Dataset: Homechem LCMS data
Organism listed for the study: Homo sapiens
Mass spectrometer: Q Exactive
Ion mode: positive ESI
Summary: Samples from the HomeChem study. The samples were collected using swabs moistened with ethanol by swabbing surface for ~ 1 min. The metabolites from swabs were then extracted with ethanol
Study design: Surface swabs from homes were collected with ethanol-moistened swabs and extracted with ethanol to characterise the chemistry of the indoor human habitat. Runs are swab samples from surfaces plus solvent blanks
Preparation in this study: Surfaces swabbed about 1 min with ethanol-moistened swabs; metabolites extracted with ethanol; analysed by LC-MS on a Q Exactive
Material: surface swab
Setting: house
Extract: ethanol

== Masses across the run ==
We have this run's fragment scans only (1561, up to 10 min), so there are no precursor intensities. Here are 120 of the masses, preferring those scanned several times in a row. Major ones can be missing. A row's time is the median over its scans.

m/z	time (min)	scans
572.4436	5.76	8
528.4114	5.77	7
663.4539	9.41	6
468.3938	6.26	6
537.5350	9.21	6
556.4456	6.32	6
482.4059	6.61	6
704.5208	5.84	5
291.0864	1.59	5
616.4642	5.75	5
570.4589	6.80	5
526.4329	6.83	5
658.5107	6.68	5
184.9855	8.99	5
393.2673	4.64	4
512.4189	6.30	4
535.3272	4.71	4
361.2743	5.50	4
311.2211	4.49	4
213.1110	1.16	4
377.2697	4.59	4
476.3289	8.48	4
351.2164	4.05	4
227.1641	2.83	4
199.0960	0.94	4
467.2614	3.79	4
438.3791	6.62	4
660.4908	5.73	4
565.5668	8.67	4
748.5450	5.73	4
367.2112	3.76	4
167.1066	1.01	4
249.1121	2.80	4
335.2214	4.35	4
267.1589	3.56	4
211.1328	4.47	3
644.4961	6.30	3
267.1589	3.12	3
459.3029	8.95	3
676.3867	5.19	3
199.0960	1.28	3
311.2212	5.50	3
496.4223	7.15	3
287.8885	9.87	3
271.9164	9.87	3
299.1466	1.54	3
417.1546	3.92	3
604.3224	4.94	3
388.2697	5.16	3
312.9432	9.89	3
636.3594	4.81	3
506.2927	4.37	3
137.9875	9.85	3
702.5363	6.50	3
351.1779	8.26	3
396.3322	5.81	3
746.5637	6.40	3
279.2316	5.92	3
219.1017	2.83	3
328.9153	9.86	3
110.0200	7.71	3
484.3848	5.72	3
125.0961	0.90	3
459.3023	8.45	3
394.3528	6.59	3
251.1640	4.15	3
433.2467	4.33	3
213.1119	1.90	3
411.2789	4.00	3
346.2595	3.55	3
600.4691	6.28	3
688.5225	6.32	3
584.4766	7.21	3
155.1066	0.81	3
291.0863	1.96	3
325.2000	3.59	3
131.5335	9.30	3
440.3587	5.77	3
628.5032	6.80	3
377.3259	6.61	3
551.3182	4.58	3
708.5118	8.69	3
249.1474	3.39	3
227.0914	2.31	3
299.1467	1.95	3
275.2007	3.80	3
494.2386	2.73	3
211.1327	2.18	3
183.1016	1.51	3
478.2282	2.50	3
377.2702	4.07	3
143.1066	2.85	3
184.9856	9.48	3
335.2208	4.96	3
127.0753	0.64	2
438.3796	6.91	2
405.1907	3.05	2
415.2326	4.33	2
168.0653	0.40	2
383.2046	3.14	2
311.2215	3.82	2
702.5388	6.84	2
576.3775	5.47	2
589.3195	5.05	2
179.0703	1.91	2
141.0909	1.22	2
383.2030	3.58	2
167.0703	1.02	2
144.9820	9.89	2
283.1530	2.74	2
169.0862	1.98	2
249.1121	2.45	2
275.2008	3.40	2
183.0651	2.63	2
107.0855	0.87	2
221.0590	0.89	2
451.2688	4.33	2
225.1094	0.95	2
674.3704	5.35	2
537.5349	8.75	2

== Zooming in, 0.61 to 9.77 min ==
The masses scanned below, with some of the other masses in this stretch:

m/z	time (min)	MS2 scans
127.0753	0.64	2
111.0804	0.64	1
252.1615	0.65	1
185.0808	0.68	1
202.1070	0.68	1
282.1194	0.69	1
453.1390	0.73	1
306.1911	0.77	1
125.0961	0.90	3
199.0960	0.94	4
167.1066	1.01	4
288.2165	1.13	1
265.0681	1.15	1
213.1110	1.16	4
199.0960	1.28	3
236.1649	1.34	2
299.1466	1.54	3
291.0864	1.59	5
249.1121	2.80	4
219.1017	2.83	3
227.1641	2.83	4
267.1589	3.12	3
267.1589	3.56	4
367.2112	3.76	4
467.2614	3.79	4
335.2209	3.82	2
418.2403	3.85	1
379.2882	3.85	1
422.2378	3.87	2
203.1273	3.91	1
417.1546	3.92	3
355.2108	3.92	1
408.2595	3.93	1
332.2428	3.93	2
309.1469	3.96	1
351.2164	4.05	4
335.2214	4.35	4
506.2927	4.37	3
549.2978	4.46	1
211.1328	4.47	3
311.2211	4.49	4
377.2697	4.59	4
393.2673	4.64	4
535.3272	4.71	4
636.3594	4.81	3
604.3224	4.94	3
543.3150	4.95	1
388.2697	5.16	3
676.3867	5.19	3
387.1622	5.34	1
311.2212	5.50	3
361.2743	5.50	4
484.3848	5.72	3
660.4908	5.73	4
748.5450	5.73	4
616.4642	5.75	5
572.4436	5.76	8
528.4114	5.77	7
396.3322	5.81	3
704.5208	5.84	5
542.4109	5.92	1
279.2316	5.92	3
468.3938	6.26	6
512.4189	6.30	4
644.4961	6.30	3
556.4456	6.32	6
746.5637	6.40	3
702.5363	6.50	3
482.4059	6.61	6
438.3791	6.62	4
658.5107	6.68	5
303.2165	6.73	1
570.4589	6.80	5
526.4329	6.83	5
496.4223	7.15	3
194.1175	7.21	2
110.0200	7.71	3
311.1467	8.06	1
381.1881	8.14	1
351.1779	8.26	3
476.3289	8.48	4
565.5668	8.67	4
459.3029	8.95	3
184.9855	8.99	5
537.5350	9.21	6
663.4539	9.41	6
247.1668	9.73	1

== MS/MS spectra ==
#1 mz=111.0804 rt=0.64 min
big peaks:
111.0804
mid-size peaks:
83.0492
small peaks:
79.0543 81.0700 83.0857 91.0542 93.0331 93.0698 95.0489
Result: Ion formula C7H11O+; adduct and structure open. Confidence 1.00. Likely class: Organooxygen compounds.
Peak formulas, by exact mass: 79.0543 C6H7+ (loss of CH4O) | 81.0700 C6H9+ (loss of CH2O) | 83.0492 C5H7O+ (loss of C2H4) | 83.0857 C6H11+ (loss of CO) | 93.0698 C7H9+ (loss of H2O) | 95.0489 C6H7O+ (loss of CH4) | 111.0804 precursor

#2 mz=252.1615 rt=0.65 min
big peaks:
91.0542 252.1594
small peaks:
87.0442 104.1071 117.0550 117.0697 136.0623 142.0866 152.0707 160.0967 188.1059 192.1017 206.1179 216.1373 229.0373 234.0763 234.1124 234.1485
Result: C14H22NO3+; most likely C14H21NO3 as [M+H]+. No structure assigned. Confidence 0.75.
Peak formulas, by exact mass: 87.0442 C4H7O2+ | 91.0542 C7H7+ | 117.0697 C9H9+ | 160.0967 C7H14NO3+ (loss of C7H8) | 192.1017 C11H14NO2+ (loss of C3H8O) | 206.1179 C12H16NO2+ (loss of C2H6O) | 216.1373 C14H18NO+ (loss of 2 H2O) | 234.1485 C14H20NO2+ (loss of H2O) | 252.1594 precursor

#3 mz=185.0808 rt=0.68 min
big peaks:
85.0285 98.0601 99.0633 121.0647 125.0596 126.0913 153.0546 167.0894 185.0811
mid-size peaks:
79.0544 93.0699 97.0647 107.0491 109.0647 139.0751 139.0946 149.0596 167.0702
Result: Ion formula C9H13O4+; adduct and structure open. Confidence 0.95.
Peak formulas, by exact mass: 79.0544 C6H7+ | 85.0285 C4H5O2+ | 93.0699 C7H9+ (loss of C2H4O4) | 97.0647 C6H9O+ (loss of C3H4O3) | 107.0491 C7H7O+ (loss of C2H6O3) | 109.0647 C7H9O+ (loss of C2H4O3) | 121.0647 C8H9O+ (loss of CH2O2 + H2O) | 125.0596 C7H9O2+ (loss of C2H4O2) | 139.0751 C8H11O2+ (loss of CH2O2) | 149.0596 C9H9O2+ (loss of 2 H2O) | 153.0546 C8H9O3+ (loss of CH4O) | 167.0702 C9H11O3+ (loss of H2O) | 185.0811 precursor

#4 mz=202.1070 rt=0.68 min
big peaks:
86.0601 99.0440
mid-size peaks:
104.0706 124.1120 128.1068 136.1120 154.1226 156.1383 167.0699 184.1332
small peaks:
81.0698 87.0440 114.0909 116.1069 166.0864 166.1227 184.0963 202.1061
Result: Ion formula C9H16NO4+; adduct and structure open. Confidence 0.99. Likely class: Carboxylic acids and derivatives.
Peak formulas, by exact mass: 81.0698 C6H9+ | 86.0601 C4H8NO+ | 87.0440 C4H7O2+ | 99.0440 C5H7O2+ | 104.0706 C4H10NO2+ (loss of C5H6O2) | 114.0909 C6H12NO+ (loss of C3H4O3) | 116.1069 C6H14NO+ (loss of C3H2O3) | 124.1120 C8H14N+ (loss of CH2O4) | 128.1068 C7H14NO+ (loss of C2H2O3) | 166.0864 C9H12NO2+ (loss of 2 H2O) | 167.0699 C9H11O3+ (loss of H2O + NH3) | 184.0963 C9H14NO3+ (loss of H2O) | 202.1061 precursor

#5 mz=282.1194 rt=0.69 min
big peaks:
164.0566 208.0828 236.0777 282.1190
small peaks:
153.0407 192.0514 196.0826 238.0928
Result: C11H16N5O4+; most likely C11H15N5O4 as [M+H]+. No structure assigned. Confidence 0.95. Likely class: Imidazopyrimidines.
Peak formulas, by exact mass: 164.0566 C6H6N5O+ | 192.0514 C7H6N5O2+ (loss of C4H10O2) | 208.0828 C8H10N5O2+ (loss of C3H6O2) | 236.0777 C9H10N5O3+ (loss of C2H6O) | 238.0928 C9H12N5O3+ (loss of C2H4O) | 282.1190 precursor

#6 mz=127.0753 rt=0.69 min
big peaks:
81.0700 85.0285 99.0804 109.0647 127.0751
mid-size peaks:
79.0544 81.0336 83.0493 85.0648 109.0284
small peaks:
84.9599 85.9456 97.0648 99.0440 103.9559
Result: Ion formula C7H11O2+; adduct and structure open. Confidence 1.00.
Peak formulas, by exact mass: 79.0544 C6H7+ (loss of CH4O2) | 81.0336 C5H5O+ (loss of C2H6O) | 81.0700 C6H9+ (loss of CH2O2) | 83.0493 C5H7O+ (loss of C2H4O) | 85.0285 C4H5O2+ (loss of C3H6) | 85.0648 C5H9O+ (loss of C2H2O) | 99.0440 C5H7O2+ (loss of C2H4) | 99.0804 C6H11O+ (loss of CO) | 109.0647 C7H9O+ (loss of H2O) | 127.0751 precursor

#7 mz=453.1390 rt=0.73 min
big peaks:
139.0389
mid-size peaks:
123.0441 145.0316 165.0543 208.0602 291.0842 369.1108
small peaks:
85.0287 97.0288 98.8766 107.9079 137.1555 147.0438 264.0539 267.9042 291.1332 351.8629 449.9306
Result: C21H25O11+; most likely C21H24O11 as [M+H]+. No structure assigned. Confidence 0.93. Likely class: Flavonoids. This scan alone may not settle the call.
Peak formulas, by exact mass: 85.0287 C4H5O2+ | 97.0288 C5H5O2+ | 123.0441 C7H7O2+ | 139.0389 C7H7O3+ | 147.0438 C9H7O2+ | 165.0543 C9H9O3+
Chance of each structure for C21H24O11 [M+H]+: Catechin 7-O-glucopyranoside, OCC1OC(Oc2cc(O)c3c(c2)OC(c2ccc(O)c(O)c2)C(O)C3)C(O)C(O)C1O 0.45 | Catechin-5-O-glucoside, OCC1OC(Oc2cc(O)cc3c2CC(O)C(c2ccc(O)c(O)c2)O3)C(O)C(O)C1O 0.15 | Catechin 4'-O-glucopyranoside, OCC1OC(Oc2ccc(C3Oc4cc(O)cc(O)c4CC3O)cc2O)C(O)C(O)C1O 0.06 | Catechin 3'-glucoside, OCC1OC(Oc2cc(C3Oc4cc(O)cc(O)c4CC3O)ccc2O)C(O)C(O)C1O 0.05 | other 0.29

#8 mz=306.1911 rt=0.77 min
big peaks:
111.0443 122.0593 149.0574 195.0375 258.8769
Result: Tentative composition C14H28NO6+.

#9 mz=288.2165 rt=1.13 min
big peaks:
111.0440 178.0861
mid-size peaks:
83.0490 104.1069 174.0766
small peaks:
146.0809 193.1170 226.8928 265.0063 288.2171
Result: Tentative composition C15H30NO4+. Confidence 0.83.
Peak formulas, by exact mass: 83.0490 C5H7O+ | 104.1069 C5H14NO+ | 111.0440 C6H7O2+ | 146.0809 C6H12NO3+ | 174.0766 C7H12NO4+ | 288.2171 precursor

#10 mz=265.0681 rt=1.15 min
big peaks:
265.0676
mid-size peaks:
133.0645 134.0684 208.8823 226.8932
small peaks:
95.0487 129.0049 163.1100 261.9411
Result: Ion formula C11H14NaO6+; adduct and structure open. Another ion of the same compound would help confirm this.

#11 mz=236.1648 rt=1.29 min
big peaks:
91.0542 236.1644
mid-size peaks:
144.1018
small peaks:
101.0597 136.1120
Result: C14H22NO2+; most likely C14H22NO2 as [M]+. No structure assigned. Confidence 0.72.
Peak formulas, by exact mass: 91.0542 C7H7+ | 101.0597 C5H9O2+ | 136.1120 C9H14N+ | 144.1018 C7H14NO2+ (loss of C7H8) | 236.1644 precursor
Chance of each structure for C14H22NO2 [M]+: C[N+](C)(CCCCC(=O)O)Cc1ccccc1 (in silico) 0.17 | other 0.83

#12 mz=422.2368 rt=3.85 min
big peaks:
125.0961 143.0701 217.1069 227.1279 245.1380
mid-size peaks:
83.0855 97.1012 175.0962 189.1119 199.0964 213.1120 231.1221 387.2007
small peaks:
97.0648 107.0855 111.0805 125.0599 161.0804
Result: Tentative composition C19H36NO9+.
Peak formulas, by exact mass: 83.0855 C6H11+ | 97.0648 C6H9O+ | 97.1012 C7H13+ | 107.0855 C8H11+ | 111.0805 C7H11O+ | 125.0599 C7H9O2+ | 125.0961 C8H13O+ | 143.0701 C7H11O3+ | 161.0804 C7H13O4+ | 175.0962 C8H15O4+ | 189.1119 C9H17O4+ | 199.0964 C10H15O4+ | 213.1120 C11H17O4+ | 217.1069 C10H17O5+ | 227.1279 C12H19O4+ | 231.1221 C11H19O5+ | 245.1380 C12H21O5+ | 387.2007 C19H31O8+ (loss of H2O + NH3)

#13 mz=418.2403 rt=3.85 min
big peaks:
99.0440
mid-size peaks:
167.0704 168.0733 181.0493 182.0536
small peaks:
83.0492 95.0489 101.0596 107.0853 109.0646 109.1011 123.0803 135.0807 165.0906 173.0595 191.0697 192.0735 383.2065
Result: Low-mass fragments fit 135.0807 C9H11O+, 123.0803 C8H11O+, 109.1011 C8H13+, 109.0646 C7H9O+, 107.0853 C8H11+, 101.0596 C5H9O2+, 99.0440 C5H7O2+, 95.0489 C6H7O+, 83.0492 C5H7O+.

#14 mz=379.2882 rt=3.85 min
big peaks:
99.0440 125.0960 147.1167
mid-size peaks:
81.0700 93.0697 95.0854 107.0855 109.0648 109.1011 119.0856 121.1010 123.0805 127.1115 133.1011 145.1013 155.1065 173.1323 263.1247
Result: Formula candidates: C20H43O4S+, score 0.78. The first would be C20H42O4S as [M+H]+. Assuming C20H43O4S+: fragment formulas: 173.1323 C13H17+, 155.1065 C9H15O2+, 147.1167 C11H15+, 145.1013 C11H13+, 133.1011 C10H13+, 127.1115 C8H15O+, 125.0960 C8H13O+, 123.0805 C8H11O+, 121.1010 C9H13+, 119.0856 C9H11+, 109.1011 C8H13+, 109.0648 C7H9O+, 107.0855 C8H11+, 99.0440 C5H7O2+, 95.0854 C7H11+, 93.0697 C7H9+, 81.0700 C6H9+.

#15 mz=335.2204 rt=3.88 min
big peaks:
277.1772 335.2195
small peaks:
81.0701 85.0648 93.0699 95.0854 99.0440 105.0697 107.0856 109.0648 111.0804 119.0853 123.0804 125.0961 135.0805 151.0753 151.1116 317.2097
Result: Low-mass fragments fit 125.0961 C8H13O+, 123.0804 C8H11O+.

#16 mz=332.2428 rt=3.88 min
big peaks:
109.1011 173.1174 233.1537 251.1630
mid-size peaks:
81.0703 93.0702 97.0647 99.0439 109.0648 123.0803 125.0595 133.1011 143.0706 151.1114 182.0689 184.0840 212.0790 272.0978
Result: C17H34NO5+; most likely C17H30O5 as [M+NH4]+. No structure assigned. Confidence 0.77.
Peak formulas, by exact mass: 81.0703 C6H9+ | 93.0702 C7H9+ | 97.0647 C6H9O+ | 99.0439 C5H7O2+ | 109.0648 C7H9O+ | 109.1011 C8H13+ | 123.0803 C8H11O+ | 125.0595 C7H9O2+ | 133.1011 C10H13+ | 143.0706 C7H11O3+ | 151.1114 C10H15O+ | 173.1174 C9H17O3+ | 233.1537 C15H21O2+

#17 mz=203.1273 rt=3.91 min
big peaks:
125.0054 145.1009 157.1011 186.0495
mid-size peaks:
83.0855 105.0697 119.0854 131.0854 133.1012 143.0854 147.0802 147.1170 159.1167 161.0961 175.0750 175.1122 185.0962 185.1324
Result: Tentative composition C10H19O4+. This scan alone may not settle the call.

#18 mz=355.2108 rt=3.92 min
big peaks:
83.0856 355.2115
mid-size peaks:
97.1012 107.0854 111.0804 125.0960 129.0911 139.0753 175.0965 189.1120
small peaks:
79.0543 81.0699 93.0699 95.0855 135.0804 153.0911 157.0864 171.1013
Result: Tentative composition C19H31O6+. Confidence 0.88.
Peak formulas, by exact mass: 79.0543 C6H7+ | 81.0699 C6H9+ | 83.0856 C6H11+ | 93.0699 C7H9+ | 95.0855 C7H11+ | 97.1012 C7H13+ | 107.0854 C8H11+ | 111.0804 C7H11O+ | 125.0960 C8H13O+ | 129.0911 C7H13O2+ | 135.0804 C9H11O+ | 139.0753 C8H11O2+ | 153.0911 C9H13O2+ | 157.0864 C8H13O3+ | 171.1013 C9H15O3+ | 175.0965 C8H15O4+ | 189.1120 C9H17O4+ | 355.2115 precursor

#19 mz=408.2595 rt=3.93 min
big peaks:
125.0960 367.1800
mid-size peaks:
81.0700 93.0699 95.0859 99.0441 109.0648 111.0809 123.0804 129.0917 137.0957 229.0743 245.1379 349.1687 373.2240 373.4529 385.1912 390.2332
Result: C19H38NO8+; most likely C19H34O8 as [M+NH4]+. No structure assigned. This scan alone may not settle the call. Confidence 0.89.
Peak formulas, by exact mass: 81.0700 C6H9+ | 93.0699 C7H9+ | 95.0859 C7H11+ | 99.0441 C5H7O2+ | 109.0648 C7H9O+ | 111.0809 C7H11O+ | 123.0804 C8H11O+ | 125.0960 C8H13O+ | 129.0917 C7H13O2+ | 137.0957 C9H13O+ | 245.1379 C12H21O5+

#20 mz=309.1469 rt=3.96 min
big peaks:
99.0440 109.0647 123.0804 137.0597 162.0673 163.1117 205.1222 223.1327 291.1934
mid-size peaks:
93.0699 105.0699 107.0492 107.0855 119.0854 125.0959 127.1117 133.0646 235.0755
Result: Tentative composition C20H21O3+. Confidence 0.56.
Peak formulas, by exact mass: 93.0699 C7H9+ | 99.0440 C5H7O2+ | 105.0699 C8H9+ | 107.0492 C7H7O+ | 107.0855 C8H11+ | 109.0647 C7H9O+ | 119.0854 C9H11+ | 123.0804 C8H11O+ | 125.0959 C8H13O+ | 127.1117 C8H15O+ | 133.0646 C9H9O+ | 137.0597 C8H9O2+ | 162.0673 C10H10O2+• | 163.1117 C11H15O+ | 205.1222 C13H17O2+ | 235.0755 C16H11O2+ (loss of C4H10O)

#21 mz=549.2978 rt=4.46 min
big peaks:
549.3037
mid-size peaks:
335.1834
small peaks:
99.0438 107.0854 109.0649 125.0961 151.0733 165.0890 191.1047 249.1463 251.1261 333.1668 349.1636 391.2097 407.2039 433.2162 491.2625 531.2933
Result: Low-mass fragments fit 125.0961 C8H13O+, 109.0649 C7H9O+, 107.0854 C8H11+, 99.0438 C5H7O2+.

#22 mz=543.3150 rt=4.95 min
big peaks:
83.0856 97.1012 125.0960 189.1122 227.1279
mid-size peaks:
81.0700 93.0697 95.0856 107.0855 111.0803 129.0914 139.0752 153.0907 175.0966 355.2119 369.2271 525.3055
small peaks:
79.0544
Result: Tentative composition C28H47O10+. Confidence 0.88.
Peak formulas, by exact mass: 79.0544 C6H7+ | 81.0700 C6H9+ | 83.0856 C6H11+ | 93.0697 C7H9+ | 95.0856 C7H11+ | 97.1012 C7H13+ | 107.0855 C8H11+ | 111.0803 C7H11O+ | 125.0960 C8H13O+ | 129.0914 C7H13O2+ | 139.0752 C8H11O2+ | 153.0907 C9H13O2+ | 175.0966 C8H15O4+ | 189.1122 C9H17O4+ | 227.1279 C12H19O4+ | 355.2119 C19H31O6+ | 369.2271 C20H33O6+ | 525.3055 C28H45O9+ (loss of H2O)

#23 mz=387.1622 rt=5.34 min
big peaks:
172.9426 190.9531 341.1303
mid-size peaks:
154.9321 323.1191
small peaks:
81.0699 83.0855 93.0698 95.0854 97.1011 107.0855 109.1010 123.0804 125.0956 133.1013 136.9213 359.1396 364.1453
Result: Low-mass fragments fit 123.0804 C8H11O+, 109.1010 C8H13+, 107.0855 C8H11+, 95.0854 C7H11+.

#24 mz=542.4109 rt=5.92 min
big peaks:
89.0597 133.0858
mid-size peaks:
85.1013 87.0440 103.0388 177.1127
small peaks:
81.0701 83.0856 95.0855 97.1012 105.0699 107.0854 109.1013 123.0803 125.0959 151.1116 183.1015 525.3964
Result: Low-mass fragments fit 151.1116 C10H15O+, 133.0858 C6H13O3+, 125.0959 C8H13O+, 123.0803 C8H11O+, 109.1013 C8H13+, 107.0854 C8H11+, 105.0699 C8H9+, 103.0388 C4H7O3+, 97.1012 C7H13+, 95.0855 C7H11+, 89.0597 C4H9O2+, 87.0440 C4H7O2+, 85.1013 C6H13+, 83.0856 C6H11+, 81.0701 C6H9+.

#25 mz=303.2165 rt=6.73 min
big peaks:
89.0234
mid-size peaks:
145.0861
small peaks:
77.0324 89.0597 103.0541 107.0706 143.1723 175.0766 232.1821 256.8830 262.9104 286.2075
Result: Tentative composition C16H31O5+. Confidence 0.83.
Peak formulas, by exact mass: 89.0234 C3H5O3+ | 89.0597 C4H9O2+ | 103.0541 C8H7+ | 107.0706 C4H11O3+ | 145.0861 C7H13O3+

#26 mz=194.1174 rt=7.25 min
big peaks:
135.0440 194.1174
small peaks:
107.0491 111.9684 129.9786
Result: Ion formula C11H16NO2+; adduct and structure open. This scan alone may not settle the call. Confidence 0.98.
Peak formulas, by exact mass: 107.0491 C7H7O+ (loss of C4H9NO) | 135.0440 C8H7O2+ (loss of C3H9N) | 194.1174 precursor
Chance of each structure for C11H16NO2 [M]+: (4-carboxyphenyl)methyl-trimethylazanium, C[N+](C)(C)Cc1ccc(C(=O)O)cc1 0.33 | other 0.67

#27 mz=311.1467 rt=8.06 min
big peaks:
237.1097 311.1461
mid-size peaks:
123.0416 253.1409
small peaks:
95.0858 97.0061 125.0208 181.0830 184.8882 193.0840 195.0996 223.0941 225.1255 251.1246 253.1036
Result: C14H24NaO6+; most likely C14H24O6 as [M+Na]+. No structure assigned. Confidence 0.85.
Peak formulas, by exact mass: 95.0858 C7H11+ | 123.0416 C5H8NaO2+ | 125.0208 C4H6NaO3+ | 181.0830 C8H14NaO3+ | 193.0840 C9H14NaO3+ | 195.0996 C9H16NaO3+ | 223.0941 C10H16NaO4+ (loss of C4H8O2) | 237.1097 C11H18NaO4+ (loss of C3H6O2) | 251.1246 C12H20NaO4+ (loss of C2H4O2) | 253.1036 C11H18NaO5+ (loss of C3H6O) | 253.1409 C12H22NaO4+ (loss of C2H2O2) | 311.1461 precursor

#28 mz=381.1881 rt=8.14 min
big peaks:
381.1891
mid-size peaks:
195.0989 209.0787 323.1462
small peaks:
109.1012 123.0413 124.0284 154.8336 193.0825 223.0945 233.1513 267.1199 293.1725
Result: Tentative composition C18H30NaO7+. Confidence 0.79.
Peak formulas, by exact mass: 109.1012 C8H13+ | 123.0413 C5H8NaO2+ | 193.0825 C9H14NaO3+ | 195.0989 C9H16NaO3+ | 209.0787 C9H14NaO4+ | 223.0945 C10H16NaO4+ | 233.1513 C13H22NaO2+ | 267.1199 C12H20NaO5+ | 293.1725 C15H26NaO4+ (loss of C3H4O3) | 323.1462 C15H24NaO6+ (loss of C3H6O) | 381.1891 precursor

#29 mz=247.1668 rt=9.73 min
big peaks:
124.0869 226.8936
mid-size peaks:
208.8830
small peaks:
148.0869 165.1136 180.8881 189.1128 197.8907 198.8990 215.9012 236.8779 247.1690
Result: Tentative composition C12H19N6+. Another ion of the same compound would help confirm this. Some main peaks are unassigned, so the spectrum may be mixed.

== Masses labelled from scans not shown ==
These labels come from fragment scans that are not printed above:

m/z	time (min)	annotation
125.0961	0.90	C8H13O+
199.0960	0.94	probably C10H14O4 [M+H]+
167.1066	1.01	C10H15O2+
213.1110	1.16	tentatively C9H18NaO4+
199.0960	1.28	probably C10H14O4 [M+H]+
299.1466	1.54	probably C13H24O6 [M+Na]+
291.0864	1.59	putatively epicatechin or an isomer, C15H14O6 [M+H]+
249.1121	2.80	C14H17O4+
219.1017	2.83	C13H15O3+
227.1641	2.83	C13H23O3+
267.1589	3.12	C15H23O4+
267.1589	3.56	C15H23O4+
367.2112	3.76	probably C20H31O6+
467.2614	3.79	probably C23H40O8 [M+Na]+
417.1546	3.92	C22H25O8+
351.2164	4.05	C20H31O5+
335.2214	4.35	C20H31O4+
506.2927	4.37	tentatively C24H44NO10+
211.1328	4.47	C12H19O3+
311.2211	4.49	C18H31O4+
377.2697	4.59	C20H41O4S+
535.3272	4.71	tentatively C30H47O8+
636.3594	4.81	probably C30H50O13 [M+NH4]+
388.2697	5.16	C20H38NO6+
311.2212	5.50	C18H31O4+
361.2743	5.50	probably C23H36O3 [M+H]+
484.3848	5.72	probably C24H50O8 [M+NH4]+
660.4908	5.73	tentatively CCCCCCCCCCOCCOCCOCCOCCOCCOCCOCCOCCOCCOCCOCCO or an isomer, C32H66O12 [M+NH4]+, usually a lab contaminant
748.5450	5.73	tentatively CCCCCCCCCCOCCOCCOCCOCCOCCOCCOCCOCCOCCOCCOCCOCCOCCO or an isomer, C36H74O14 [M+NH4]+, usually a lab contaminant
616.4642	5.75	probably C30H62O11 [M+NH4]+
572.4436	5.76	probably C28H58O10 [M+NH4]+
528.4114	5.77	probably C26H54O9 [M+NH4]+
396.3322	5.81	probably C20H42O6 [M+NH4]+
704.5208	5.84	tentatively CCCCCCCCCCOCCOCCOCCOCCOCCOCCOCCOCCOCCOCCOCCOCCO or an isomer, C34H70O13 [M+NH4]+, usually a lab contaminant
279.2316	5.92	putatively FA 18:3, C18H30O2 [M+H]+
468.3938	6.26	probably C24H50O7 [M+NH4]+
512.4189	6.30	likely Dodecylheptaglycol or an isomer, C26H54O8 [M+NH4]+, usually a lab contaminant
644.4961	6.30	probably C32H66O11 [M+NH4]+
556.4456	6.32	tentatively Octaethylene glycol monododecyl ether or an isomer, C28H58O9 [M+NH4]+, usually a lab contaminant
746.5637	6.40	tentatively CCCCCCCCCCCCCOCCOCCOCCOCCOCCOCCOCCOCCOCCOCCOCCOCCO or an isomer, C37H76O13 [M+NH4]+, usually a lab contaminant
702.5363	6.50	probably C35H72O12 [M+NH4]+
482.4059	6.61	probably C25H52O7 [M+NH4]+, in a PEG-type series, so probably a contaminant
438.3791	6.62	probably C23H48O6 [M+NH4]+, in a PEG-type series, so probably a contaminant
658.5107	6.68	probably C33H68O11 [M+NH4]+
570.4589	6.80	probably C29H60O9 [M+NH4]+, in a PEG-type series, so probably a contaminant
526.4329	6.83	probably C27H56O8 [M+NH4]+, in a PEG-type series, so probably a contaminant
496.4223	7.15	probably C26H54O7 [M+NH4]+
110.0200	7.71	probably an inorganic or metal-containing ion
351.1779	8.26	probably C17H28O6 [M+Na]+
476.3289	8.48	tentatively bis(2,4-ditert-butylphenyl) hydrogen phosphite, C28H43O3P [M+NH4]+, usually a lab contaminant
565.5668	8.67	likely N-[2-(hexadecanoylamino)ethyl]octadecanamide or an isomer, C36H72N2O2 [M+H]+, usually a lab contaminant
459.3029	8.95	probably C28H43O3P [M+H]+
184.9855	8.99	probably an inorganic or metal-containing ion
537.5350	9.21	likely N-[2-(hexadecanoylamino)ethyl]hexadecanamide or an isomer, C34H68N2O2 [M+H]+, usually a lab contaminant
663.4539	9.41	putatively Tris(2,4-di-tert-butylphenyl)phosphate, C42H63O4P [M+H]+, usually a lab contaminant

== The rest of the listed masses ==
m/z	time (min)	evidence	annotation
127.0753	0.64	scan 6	C7H11O2+
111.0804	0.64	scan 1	C7H11O+
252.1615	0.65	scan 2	probably C14H21NO3 [M+H]+
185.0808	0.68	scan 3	C9H13O4+
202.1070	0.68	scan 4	C9H16NO4+
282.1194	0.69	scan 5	probably C11H15N5O4 [M+H]+
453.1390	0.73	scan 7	probably C21H24O11 [M+H]+
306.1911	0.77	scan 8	tentatively C14H28NO6+
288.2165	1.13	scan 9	tentatively C15H30NO4+
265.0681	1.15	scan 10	probably C11H14NaO6+
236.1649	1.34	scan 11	probably C14H22NO2 [M]+
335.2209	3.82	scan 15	no label
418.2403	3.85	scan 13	no label
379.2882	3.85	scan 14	no label
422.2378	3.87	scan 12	tentatively C19H36NO9+
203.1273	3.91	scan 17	tentatively C10H19O4+
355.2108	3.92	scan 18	tentatively C19H31O6+
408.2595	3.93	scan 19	probably C19H34O8 [M+NH4]+
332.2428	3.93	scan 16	probably C17H30O5 [M+NH4]+
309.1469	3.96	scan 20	tentatively C20H21O3+
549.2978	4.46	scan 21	no label
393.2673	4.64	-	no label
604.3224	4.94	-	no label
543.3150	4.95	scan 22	tentatively C28H47O10+
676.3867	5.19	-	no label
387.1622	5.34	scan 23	no label
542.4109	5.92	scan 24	no label
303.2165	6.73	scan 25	tentatively C16H31O5+
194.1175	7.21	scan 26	probably C11H16NO2+
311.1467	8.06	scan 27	probably C14H24O6 [M+Na]+
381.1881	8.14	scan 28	tentatively C18H30NaO7+
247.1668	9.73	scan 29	tentatively C12H19N6+ (the spectrum may be mixed)